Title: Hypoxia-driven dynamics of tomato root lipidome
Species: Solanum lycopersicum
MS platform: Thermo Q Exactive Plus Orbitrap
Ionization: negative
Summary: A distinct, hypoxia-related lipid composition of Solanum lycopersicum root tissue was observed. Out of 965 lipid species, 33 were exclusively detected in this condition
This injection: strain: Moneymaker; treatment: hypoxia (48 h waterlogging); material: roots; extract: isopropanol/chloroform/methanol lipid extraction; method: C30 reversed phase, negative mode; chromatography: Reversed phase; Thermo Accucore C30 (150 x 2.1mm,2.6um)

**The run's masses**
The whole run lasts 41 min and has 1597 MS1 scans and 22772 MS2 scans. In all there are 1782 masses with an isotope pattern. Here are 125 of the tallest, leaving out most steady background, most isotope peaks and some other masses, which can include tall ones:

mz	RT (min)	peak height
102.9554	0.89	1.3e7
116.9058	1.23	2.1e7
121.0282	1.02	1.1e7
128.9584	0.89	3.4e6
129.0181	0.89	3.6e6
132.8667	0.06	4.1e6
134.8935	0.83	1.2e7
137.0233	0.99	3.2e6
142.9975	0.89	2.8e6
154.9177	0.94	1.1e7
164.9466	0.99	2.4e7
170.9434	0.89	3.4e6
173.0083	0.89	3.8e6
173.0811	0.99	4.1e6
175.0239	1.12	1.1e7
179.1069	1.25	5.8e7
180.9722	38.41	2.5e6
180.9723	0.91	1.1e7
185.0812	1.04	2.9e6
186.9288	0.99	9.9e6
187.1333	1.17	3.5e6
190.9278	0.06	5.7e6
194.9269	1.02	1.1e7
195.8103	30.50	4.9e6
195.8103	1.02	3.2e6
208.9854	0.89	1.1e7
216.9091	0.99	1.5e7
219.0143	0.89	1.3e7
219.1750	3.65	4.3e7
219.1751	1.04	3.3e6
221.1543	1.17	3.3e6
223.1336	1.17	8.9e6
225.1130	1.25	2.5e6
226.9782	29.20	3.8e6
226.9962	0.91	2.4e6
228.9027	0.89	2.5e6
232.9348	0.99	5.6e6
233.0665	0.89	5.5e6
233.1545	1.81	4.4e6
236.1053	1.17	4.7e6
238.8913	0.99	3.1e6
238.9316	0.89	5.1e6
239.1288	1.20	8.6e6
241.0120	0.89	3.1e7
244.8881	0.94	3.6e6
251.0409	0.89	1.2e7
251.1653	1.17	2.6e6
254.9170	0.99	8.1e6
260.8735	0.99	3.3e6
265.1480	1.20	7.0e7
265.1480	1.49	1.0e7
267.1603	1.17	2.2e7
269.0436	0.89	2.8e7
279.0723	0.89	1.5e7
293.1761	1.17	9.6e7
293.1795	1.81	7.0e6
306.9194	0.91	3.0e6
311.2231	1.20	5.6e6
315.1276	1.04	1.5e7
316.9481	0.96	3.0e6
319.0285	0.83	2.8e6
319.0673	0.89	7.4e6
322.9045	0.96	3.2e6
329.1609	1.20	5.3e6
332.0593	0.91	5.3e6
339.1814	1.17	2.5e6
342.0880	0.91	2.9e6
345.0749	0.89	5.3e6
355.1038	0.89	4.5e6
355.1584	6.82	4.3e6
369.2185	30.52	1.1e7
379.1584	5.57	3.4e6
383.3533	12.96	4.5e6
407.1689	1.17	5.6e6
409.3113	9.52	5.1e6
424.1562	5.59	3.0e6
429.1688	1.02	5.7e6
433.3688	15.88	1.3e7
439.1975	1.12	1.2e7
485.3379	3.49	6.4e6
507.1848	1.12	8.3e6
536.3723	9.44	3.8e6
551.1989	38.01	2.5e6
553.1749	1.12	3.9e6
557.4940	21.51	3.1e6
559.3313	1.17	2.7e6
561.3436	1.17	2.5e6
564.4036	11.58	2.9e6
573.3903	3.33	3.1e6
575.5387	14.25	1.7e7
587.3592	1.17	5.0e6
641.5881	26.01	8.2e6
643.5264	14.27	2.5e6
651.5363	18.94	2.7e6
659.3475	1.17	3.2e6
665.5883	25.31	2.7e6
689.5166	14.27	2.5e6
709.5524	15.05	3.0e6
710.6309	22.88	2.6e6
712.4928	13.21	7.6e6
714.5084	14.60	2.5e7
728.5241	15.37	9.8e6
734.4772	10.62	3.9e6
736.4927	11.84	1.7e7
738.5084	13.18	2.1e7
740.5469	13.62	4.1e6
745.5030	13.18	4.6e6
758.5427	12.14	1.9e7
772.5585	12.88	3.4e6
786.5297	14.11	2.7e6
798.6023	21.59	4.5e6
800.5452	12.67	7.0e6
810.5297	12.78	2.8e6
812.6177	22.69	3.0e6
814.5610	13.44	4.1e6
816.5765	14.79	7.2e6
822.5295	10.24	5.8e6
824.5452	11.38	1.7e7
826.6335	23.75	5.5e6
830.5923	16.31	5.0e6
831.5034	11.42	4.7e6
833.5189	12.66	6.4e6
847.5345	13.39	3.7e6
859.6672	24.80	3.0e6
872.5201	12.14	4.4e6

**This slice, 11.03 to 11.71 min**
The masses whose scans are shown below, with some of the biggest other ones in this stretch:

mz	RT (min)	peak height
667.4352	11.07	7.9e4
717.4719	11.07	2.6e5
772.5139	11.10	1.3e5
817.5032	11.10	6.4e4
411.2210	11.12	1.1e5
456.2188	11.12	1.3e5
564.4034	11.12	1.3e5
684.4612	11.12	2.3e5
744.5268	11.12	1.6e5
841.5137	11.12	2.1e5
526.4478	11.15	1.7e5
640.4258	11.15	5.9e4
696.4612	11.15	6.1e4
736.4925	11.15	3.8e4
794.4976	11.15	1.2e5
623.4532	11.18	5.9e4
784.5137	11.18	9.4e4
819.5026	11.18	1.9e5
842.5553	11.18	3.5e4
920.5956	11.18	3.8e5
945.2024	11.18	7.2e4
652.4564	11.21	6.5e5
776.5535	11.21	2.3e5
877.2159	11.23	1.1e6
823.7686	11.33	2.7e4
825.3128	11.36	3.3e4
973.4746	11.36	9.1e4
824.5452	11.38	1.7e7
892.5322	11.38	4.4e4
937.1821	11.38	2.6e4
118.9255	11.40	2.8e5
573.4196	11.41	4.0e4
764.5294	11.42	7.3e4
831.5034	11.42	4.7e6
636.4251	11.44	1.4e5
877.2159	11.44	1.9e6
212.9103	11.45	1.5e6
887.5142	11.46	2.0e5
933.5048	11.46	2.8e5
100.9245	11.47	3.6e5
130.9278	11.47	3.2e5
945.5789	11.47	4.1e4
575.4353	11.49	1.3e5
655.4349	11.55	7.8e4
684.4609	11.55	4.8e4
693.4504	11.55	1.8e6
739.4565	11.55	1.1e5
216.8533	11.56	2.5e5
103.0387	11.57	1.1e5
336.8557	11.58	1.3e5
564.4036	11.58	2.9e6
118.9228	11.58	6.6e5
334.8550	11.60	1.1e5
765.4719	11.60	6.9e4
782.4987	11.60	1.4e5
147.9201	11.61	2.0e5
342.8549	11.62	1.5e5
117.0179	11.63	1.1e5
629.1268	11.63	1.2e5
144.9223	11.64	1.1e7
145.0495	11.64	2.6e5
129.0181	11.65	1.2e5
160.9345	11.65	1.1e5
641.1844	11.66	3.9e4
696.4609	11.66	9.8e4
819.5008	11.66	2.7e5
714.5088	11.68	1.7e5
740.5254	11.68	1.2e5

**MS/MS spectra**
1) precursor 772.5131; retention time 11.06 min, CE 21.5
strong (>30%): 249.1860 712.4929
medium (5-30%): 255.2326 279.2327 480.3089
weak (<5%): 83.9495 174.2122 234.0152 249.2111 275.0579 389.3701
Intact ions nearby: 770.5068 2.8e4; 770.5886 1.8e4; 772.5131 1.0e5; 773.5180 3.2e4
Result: [M+HCOO]- of PC 16:0_16:3, C40H74NO8P (rule-based lipid annotation).
Assigned peaks: 249.1860 C16H25O2-; 255.2326 C16H31O2-; 279.2327 C18H31O2-; 480.3089 C23H47NO7P-; 712.4929 C39H71NO8P- (C2H4O2 lost)

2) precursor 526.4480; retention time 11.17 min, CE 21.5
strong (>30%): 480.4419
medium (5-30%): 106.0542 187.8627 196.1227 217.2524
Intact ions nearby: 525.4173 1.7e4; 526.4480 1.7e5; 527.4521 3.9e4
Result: Ion formula C31H60NO5-; adduct and structure open.
Assigned peaks: 480.4419 C30H58NO3- (CH2O2 lost)

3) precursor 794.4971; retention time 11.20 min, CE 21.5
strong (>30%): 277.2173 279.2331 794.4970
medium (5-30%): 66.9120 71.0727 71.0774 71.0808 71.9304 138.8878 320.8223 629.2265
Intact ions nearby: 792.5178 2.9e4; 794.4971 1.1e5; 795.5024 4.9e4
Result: Comes out with scan 1, and together they fit one molecule, C40H74NO8P, as [M+HCOO]- there and [M-H+HCOONa]- here. That would make the ion C41H74NNaO10P-.
Assigned peaks: 277.2173 C18H29O2-; 279.2331 C18H31O2-; 794.4970 C41H74NNaO10P- (precursor)

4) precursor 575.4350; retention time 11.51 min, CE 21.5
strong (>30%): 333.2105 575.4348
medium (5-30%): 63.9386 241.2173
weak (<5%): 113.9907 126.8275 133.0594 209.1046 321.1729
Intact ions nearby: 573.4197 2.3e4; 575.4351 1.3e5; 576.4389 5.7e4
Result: Formula candidates: C34H60N2O3P-, score 0.10.

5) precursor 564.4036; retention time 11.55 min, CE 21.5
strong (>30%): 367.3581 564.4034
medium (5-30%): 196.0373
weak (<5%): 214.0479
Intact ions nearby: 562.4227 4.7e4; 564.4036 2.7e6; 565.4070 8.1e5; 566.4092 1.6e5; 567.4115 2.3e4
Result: A weak lead: LPE 24:0, C29H60NO7P, [M-H]-.
Assigned peaks: 196.0373 C5H11NO5P-; 367.3581 C24H47O2-; 564.4034 C29H59NO7P- (precursor)

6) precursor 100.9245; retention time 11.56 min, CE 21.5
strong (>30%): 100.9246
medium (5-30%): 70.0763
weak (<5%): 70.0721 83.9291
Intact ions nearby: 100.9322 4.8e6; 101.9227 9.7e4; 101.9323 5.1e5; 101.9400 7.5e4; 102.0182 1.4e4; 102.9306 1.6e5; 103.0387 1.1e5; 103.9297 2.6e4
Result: Likely inorganic or metal-containing ion. This scan alone may not settle the call. The spectrum may be mixed.

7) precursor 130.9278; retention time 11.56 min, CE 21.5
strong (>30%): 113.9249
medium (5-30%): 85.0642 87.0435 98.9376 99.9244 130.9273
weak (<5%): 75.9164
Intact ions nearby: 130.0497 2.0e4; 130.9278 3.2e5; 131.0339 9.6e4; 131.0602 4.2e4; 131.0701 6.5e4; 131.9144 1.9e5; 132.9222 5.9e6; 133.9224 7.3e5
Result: Likely inorganic or metal-containing ion.

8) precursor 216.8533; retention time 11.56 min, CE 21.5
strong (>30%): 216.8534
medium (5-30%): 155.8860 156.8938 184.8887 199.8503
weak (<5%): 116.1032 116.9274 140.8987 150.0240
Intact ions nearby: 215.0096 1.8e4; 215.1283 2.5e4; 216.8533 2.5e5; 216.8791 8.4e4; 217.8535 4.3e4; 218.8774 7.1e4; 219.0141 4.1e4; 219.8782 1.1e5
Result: Likely inorganic or metal-containing ion.

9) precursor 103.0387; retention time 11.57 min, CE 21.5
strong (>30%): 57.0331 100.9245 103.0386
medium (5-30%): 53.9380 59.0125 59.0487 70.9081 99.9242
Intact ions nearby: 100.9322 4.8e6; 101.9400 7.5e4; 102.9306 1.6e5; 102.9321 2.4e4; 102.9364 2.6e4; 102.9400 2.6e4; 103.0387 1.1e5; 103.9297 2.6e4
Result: Mass differences fit CH2O2 to 57.0331. The spectrum may be mixed.

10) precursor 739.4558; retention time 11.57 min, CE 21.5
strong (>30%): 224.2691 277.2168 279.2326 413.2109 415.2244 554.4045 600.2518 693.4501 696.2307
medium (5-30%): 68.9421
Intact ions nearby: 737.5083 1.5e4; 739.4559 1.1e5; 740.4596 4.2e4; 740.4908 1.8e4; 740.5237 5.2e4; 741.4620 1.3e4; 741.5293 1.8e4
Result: Ion formula C40H68O10P-; adduct and structure open. Class: Glycerophospholipids.
Assigned peaks: 277.2168 C18H29O2-; 279.2326 C18H31O2-; 413.2109 C21H34O6P-; 415.2244 C21H36O6P-; 693.4501 C39H66O8P- (CH2O2 lost)

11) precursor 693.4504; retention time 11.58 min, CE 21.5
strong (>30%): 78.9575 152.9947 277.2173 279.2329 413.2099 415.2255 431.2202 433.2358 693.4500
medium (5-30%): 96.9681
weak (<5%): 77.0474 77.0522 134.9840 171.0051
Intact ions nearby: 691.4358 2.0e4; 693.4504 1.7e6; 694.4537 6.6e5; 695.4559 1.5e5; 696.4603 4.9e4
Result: The fragments point to phosphatidic acid: PA 18:2_18:3, C39H67O8P, [M-H]-.
Assigned peaks: 277.2173 C18H29O2-; 279.2329 C18H31O2-; 413.2099 C21H34O6P-; 415.2255 C21H36O6P-; 431.2202 C21H36O7P-; 433.2358 C21H38O7P-; 693.4500 C39H66O8P- (precursor)

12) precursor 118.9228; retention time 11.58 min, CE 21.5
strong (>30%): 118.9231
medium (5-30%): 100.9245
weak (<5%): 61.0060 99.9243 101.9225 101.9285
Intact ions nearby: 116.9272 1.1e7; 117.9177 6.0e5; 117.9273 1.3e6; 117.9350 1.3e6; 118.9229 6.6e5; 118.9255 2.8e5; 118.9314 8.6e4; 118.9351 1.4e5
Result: Likely inorganic or metal-containing ion.

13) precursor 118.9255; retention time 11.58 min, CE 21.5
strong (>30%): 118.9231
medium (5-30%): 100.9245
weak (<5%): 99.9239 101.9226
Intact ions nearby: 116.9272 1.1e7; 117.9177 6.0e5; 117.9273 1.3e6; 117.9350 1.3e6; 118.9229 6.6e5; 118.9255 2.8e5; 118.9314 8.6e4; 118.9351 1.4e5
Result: Likely inorganic or metal-containing ion.

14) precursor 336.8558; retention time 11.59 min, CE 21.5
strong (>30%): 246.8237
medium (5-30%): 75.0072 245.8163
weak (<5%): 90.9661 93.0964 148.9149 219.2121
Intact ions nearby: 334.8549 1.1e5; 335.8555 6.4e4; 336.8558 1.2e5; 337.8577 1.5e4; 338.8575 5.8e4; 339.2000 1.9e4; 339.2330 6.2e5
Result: Likely inorganic or metal-containing ion.

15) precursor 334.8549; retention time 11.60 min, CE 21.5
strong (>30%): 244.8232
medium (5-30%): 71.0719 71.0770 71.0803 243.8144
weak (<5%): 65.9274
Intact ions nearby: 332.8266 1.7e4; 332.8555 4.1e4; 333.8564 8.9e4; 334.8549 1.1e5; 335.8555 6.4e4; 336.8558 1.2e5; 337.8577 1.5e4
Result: Likely inorganic or metal-containing ion.

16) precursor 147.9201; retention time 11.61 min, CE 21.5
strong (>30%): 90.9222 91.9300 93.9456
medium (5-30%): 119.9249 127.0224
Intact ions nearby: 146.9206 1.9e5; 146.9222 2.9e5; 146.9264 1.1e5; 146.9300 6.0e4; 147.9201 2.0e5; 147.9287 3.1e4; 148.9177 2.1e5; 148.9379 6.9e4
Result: Likely inorganic or metal-containing ion.

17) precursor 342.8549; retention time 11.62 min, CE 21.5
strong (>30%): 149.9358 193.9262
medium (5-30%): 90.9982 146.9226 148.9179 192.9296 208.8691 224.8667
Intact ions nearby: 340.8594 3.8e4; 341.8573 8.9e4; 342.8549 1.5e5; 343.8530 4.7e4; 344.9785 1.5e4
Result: Likely inorganic or metal-containing ion.

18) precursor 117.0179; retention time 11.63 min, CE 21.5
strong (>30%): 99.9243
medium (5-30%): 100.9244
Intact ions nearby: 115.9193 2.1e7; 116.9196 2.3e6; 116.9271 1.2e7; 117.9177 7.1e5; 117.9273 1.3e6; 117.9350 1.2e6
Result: Likely inorganic or metal-containing ion. This scan alone may not settle the call. The spectrum may be mixed.

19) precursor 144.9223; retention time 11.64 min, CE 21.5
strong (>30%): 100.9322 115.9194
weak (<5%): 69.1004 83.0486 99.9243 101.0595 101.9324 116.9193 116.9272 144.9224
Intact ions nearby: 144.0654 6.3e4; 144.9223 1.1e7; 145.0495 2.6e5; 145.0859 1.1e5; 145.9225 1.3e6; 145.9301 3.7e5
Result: Likely inorganic or metal-containing ion.

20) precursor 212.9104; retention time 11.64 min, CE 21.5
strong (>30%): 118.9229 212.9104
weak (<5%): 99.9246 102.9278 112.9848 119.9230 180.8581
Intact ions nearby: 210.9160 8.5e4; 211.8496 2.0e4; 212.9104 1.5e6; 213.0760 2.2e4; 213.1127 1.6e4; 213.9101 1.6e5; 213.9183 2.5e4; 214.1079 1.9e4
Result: Likely inorganic or metal-containing ion.

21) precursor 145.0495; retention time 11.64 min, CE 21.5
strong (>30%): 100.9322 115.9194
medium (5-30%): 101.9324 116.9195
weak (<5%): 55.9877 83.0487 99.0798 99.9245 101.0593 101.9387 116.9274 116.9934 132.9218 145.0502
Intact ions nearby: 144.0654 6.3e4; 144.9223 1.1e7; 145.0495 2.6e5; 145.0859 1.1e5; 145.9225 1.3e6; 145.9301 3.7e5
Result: Likely inorganic or metal-containing ion. The spectrum may be mixed.

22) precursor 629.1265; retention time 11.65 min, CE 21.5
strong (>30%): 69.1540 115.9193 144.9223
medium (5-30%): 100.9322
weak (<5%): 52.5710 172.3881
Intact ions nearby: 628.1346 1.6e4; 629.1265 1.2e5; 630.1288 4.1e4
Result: Likely inorganic or metal-containing ion. This scan alone may not settle the call.

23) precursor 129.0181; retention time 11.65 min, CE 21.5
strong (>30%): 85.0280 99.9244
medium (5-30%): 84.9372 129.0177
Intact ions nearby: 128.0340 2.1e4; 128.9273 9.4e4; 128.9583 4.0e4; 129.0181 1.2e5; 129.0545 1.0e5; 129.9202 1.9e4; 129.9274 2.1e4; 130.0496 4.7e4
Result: Likely inorganic or metal-containing ion. This scan alone may not settle the call. The spectrum may be mixed.

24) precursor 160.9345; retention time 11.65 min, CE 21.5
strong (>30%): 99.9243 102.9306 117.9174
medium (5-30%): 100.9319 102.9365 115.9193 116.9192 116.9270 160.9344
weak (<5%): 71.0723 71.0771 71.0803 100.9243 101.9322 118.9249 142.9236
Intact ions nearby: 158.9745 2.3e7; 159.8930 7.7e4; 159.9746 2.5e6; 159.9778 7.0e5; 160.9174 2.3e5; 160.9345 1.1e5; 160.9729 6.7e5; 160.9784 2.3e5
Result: Likely inorganic or metal-containing ion. The spectrum may be mixed.

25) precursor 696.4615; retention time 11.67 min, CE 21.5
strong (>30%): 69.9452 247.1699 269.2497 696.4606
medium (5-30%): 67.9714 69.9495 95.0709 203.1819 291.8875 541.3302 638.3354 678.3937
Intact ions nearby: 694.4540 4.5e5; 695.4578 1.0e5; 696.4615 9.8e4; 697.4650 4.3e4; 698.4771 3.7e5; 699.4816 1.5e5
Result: Ion formula probably C38H67NO8P-.
Assigned peaks: 247.1699 C16H23O2-; 541.3302 C29H50O7P-; 696.4606 C38H67NO8P- (precursor)

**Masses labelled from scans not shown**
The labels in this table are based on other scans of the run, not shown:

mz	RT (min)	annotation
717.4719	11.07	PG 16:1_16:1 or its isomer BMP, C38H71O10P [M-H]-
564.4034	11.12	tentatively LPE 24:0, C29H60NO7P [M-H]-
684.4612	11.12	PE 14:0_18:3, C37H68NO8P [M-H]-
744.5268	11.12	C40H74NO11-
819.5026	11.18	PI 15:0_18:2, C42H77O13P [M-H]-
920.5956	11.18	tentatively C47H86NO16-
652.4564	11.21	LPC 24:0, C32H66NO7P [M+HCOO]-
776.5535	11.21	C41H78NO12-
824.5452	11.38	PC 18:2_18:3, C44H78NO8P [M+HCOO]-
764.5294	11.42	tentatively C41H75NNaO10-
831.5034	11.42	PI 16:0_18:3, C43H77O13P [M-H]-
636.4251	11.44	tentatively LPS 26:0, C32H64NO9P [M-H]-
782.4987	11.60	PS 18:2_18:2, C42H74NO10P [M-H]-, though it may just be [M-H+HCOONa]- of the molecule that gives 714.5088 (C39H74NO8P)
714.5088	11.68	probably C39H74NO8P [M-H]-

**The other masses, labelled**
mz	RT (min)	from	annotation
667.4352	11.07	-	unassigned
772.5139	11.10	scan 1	PC 16:0_16:3, C40H74NO8P [M+HCOO]-
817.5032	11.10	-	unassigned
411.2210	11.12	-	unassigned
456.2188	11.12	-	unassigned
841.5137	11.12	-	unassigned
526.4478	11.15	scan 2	C31H60NO5-
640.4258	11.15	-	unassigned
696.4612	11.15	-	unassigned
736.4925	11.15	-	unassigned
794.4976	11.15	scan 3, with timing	probably [M-H+HCOONa]- of the molecule that gives 772.5139 (PC 16:0_16:3)
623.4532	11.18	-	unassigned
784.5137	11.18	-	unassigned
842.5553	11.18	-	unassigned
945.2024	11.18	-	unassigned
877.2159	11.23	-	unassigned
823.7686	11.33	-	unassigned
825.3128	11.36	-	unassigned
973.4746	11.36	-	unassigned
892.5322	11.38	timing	probably [M+HCOO+HCOONa]- of the molecule that gives 824.5452 (PC 18:2_18:3)
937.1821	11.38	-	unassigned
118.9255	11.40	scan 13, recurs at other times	probably an inorganic or metal-containing ion (perhaps background, or a peak's tail)
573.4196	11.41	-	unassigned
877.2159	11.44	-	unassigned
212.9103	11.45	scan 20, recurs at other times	probably an inorganic or metal-containing ion (perhaps background, or a peak's tail)
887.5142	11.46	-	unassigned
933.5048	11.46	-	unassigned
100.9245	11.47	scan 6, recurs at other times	probably an inorganic or metal-containing ion (perhaps background, or a peak's tail)
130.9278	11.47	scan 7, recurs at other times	probably an inorganic or metal-containing ion (perhaps background, or a peak's tail)
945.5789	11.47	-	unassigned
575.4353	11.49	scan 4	unassigned
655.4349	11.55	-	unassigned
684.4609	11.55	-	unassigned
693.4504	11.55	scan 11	PA 18:2_18:3, C39H67O8P [M-H]-
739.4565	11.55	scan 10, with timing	probably [M+HCOO]- of the molecule that gives 693.4504 (PA 18:2_18:3)
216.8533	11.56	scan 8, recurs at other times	probably an inorganic or metal-containing ion (perhaps background, or a peak's tail)
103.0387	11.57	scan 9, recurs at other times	unassigned (perhaps background, or a peak's tail)
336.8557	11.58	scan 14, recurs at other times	probably an inorganic or metal-containing ion (perhaps background, or a peak's tail)
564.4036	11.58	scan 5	tentatively LPE 24:0, C29H60NO7P [M-H]-
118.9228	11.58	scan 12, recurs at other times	probably an inorganic or metal-containing ion (perhaps background, or a peak's tail)
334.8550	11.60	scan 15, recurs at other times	probably an inorganic or metal-containing ion (perhaps background, or a peak's tail)
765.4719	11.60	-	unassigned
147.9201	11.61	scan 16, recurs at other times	probably an inorganic or metal-containing ion (perhaps background, or a peak's tail)
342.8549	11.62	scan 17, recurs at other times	probably an inorganic or metal-containing ion (perhaps background, or a peak's tail)
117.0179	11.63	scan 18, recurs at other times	probably an inorganic or metal-containing ion (perhaps background, or a peak's tail)
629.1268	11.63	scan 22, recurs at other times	probably an inorganic or metal-containing ion (perhaps background, or a peak's tail)
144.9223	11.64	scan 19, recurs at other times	probably an inorganic or metal-containing ion (perhaps background, or a peak's tail)
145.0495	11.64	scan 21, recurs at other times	probably an inorganic or metal-containing ion (perhaps background, or a peak's tail)
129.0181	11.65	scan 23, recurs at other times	probably an inorganic or metal-containing ion (perhaps background, or a peak's tail)
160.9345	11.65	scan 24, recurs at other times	probably an inorganic or metal-containing ion (perhaps background, or a peak's tail)
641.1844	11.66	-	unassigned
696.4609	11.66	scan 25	tentatively C38H67NO8P-
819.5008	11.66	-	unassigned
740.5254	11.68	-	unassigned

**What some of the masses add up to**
- At 11.10 min, 2 masses probably come from one molecule, PC 16:0_16:3 (C40H74NO8P): 772.5139 [M+HCOO]- and 794.4976 [M-H+HCOONa]-.
- At 11.38 min, 2 masses probably come from one molecule, PC 18:2_18:3 (C44H78NO8P): 824.5452 [M+HCOO]- and 892.5322 [M+HCOO+HCOONa]-.
- At 11.55 min, 2 masses probably come from one molecule, PA 18:2_18:3 (C39H67O8P): 693.4504 [M-H]- and 739.4565 [M+HCOO]-.